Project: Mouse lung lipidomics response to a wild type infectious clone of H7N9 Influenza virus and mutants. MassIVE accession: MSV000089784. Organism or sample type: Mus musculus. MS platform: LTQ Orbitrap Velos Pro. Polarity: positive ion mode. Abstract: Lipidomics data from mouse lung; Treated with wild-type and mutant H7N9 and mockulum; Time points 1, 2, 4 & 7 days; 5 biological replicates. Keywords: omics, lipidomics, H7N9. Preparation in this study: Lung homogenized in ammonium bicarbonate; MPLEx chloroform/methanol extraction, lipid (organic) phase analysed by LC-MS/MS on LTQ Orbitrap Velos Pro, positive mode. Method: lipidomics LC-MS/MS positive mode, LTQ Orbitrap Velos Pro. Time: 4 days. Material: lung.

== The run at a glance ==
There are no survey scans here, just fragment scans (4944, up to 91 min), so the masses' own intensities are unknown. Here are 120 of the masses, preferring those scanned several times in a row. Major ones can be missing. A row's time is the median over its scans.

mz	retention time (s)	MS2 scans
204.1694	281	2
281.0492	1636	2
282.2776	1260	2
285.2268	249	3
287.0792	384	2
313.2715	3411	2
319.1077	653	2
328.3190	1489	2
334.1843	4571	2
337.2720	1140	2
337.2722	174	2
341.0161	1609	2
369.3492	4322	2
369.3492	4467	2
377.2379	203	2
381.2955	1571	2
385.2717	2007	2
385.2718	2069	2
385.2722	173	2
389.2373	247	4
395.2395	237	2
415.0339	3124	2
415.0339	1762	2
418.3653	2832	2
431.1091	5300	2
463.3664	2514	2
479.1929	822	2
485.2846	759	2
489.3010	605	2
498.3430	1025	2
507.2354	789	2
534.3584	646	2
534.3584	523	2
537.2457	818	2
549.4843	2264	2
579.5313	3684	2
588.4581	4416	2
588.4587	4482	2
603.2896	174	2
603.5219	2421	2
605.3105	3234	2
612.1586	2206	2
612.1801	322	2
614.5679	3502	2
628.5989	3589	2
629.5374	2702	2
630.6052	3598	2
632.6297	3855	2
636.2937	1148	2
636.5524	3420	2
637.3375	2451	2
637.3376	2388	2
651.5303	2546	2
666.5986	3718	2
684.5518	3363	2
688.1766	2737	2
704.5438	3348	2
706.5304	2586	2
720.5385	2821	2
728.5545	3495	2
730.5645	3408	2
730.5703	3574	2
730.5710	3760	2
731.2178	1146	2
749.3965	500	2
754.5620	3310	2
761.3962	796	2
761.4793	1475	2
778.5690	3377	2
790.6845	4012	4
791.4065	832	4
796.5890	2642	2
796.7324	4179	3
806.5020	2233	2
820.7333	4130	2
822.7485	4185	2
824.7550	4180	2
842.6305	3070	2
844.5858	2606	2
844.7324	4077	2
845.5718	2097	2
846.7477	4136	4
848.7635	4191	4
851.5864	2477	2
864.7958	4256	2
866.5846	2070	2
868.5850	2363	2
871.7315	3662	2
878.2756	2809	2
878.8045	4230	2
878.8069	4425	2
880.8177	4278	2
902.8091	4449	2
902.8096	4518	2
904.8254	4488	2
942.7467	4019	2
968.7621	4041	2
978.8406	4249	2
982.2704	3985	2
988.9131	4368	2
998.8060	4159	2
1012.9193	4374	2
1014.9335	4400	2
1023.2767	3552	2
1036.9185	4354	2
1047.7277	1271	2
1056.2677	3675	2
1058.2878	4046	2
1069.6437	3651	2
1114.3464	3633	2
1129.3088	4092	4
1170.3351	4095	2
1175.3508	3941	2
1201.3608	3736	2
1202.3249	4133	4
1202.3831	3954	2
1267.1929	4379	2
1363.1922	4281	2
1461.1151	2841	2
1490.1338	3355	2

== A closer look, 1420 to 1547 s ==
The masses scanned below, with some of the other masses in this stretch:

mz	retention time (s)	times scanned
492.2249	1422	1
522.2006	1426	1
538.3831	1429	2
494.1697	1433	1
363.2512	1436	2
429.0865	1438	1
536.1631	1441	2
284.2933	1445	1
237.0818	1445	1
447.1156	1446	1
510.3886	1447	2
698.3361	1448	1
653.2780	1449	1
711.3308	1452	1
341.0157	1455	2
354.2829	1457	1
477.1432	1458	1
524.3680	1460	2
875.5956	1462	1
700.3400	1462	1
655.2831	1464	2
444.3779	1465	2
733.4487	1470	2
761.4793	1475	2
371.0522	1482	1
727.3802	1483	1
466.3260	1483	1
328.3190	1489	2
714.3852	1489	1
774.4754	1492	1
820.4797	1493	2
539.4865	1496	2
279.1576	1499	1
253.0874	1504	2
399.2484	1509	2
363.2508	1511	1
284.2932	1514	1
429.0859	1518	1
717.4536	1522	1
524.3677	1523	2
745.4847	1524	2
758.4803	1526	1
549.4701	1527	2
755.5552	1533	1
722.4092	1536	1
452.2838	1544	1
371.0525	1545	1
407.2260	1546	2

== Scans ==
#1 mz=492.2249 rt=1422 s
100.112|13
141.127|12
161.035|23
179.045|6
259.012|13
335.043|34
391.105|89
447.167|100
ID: By mass alone: 141.127 C9H17O+, 100.112 C6H14N+.

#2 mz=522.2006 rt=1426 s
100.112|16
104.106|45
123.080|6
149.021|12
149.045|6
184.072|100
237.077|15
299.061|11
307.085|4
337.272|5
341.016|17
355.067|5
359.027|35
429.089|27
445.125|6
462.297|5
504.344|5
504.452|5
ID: By mass alone: 123.080 C8H11O+, 104.106 C5H14NO+, 100.112 C6H14N+.

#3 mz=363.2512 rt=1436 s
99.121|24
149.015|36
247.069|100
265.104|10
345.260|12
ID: Ion formula C22H35O4+; adduct and structure open. A better scan would help confirm this. Some main peaks are unassigned, so the spectrum may be mixed.

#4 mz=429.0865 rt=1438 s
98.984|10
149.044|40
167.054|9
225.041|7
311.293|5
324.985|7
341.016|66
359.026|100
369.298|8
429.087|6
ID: Likely siloxane background ion.

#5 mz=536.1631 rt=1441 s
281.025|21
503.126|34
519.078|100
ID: Likely siloxane background ion. A better scan would help confirm this.

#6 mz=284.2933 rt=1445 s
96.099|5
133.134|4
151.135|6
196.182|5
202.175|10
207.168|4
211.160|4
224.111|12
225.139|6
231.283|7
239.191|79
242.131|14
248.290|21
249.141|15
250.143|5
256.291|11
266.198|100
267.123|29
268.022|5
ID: Best ion formula, uncertain: C18H38NO+.

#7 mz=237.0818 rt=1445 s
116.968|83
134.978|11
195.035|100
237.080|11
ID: Likely inorganic or metal-containing ion.

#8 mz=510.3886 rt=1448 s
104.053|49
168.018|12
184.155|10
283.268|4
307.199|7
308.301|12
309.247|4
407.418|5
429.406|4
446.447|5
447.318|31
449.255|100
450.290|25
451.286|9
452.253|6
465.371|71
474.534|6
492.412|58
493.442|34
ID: Ion formula C26H57NO6P+; adduct and structure open. A better scan would help confirm this. Some main peaks are unassigned, so the spectrum may be mixed.

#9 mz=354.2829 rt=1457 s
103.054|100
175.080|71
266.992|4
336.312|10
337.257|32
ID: Mass differences fit NH3 to 337.257. By mass alone: 103.054 C8H7+.

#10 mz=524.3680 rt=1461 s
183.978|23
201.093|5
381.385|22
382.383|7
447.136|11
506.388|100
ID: Best ion formula, uncertain: C26H55NO7P+. Some main peaks are unassigned, so the spectrum may be mixed.

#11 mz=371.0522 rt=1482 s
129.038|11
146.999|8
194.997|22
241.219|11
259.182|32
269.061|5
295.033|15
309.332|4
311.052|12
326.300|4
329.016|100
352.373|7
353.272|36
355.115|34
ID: Likely metal adduct ion. A better scan would help confirm this.

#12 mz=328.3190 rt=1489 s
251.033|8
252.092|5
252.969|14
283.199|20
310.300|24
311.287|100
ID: Best ion formula, uncertain: C20H42NO2+. A better scan would help confirm this. Some main peaks are unassigned, so the spectrum may be mixed.

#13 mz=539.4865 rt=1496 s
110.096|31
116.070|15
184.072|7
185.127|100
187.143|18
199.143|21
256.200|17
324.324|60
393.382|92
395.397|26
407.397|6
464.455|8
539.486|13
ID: Candidate ion formulas, none certain: C31H63N4O3+ 0.21. By mass alone: 116.070 C5H10NO2+, 110.096 C7H12N+.

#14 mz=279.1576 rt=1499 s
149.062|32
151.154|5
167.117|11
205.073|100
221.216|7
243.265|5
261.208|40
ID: Ion formula C16H23O4+; adduct and structure open. A better scan would help confirm this. Some main peaks are unassigned, so the spectrum may be mixed.

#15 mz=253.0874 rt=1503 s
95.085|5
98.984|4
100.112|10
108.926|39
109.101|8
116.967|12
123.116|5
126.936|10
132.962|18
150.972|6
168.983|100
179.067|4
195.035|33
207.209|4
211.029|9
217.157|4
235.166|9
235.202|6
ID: By mass alone: 123.116 C9H15+, 109.101 C8H13+, 95.085 C7H11+.

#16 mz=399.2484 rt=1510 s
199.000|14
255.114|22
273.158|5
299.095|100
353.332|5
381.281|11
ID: Ion formula C18H40O7P+; adduct and structure open. A better scan would help confirm this. Some main peaks are unassigned, so the spectrum may be mixed.

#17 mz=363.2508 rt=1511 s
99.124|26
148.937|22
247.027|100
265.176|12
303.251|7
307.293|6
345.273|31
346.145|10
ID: Best ion formula, uncertain: C22H35O4+. Some main peaks are unassigned, so the spectrum may be mixed.

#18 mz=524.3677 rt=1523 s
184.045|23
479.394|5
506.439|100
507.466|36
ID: Ion formula C26H55NO7P+; adduct and structure open. Some main peaks are unassigned, so the spectrum may be mixed.

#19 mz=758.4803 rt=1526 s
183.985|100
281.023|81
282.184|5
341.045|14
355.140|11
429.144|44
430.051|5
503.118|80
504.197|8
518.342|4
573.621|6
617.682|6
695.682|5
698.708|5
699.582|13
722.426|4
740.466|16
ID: Best ion formula, uncertain: C44H64N5O6+. This ion alone may not settle the call.

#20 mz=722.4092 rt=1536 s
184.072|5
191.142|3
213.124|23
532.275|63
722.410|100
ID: Likely formula C42H57N3O6 ([M+Na]+, ion C42H57N3NaO6+).
Peak formulas, by exact mass: 191.142: C13H19O+; 213.124: C13H18NaO+; 532.275: C29H39N3NaO5+ (loss of C13H18O); 722.410: C42H57N3NaO6+ precursor

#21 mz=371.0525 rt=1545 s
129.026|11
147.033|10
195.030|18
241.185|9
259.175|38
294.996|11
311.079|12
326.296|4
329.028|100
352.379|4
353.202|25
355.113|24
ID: Likely metal adduct ion. A better scan would help confirm this.

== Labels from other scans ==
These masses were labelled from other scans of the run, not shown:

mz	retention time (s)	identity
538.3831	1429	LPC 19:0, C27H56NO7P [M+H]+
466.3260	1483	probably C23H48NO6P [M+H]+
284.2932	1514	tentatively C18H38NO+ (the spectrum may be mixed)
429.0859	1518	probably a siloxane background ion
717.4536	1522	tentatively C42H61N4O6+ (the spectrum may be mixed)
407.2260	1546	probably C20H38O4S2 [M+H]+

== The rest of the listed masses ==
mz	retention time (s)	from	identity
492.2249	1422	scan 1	unknown
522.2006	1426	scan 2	unknown
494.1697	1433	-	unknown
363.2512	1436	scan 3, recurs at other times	probably C22H35O4+ (the spectrum may be mixed) (perhaps background, or a peak's tail)
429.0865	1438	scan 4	probably a siloxane background ion
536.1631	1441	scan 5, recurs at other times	probably a siloxane background ion (perhaps background, or a peak's tail)
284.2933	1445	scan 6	tentatively C18H38NO+
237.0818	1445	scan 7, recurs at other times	probably an inorganic or metal-containing ion (perhaps background, or a peak's tail)
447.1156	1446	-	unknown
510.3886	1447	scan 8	probably C26H57NO6P+ (the spectrum may be mixed)
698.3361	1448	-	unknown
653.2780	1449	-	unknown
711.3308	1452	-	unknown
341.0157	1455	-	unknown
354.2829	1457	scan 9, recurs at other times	unknown (perhaps background, or a peak's tail)
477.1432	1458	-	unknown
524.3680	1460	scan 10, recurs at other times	tentatively C26H55NO7P+ (the spectrum may be mixed) (perhaps background, or a peak's tail)
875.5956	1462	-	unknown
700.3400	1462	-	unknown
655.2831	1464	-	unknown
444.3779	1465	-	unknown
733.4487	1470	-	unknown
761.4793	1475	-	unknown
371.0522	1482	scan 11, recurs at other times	probably a metal adduct ion (perhaps background, or a peak's tail)
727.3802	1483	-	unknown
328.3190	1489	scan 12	tentatively C20H42NO2+ (the spectrum may be mixed)
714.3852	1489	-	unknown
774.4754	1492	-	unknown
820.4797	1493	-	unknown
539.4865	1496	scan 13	unknown
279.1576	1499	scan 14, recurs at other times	probably C16H23O4+ (the spectrum may be mixed) (perhaps background, or a peak's tail)
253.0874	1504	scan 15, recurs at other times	unknown (perhaps background, or a peak's tail)
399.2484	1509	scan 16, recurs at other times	probably C18H40O7P+ (the spectrum may be mixed) (perhaps background, or a peak's tail)
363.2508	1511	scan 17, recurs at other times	tentatively C22H35O4+ (the spectrum may be mixed) (perhaps background, or a peak's tail)
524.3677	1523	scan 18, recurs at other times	probably C26H55NO7P+ (the spectrum may be mixed) (perhaps background, or a peak's tail)
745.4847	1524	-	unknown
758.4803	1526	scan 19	tentatively C44H64N5O6+
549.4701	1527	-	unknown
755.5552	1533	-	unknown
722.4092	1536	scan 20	probably C42H57N3O6 [M+Na]+
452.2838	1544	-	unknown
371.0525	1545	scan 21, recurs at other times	probably a metal adduct ion (perhaps background, or a peak's tail)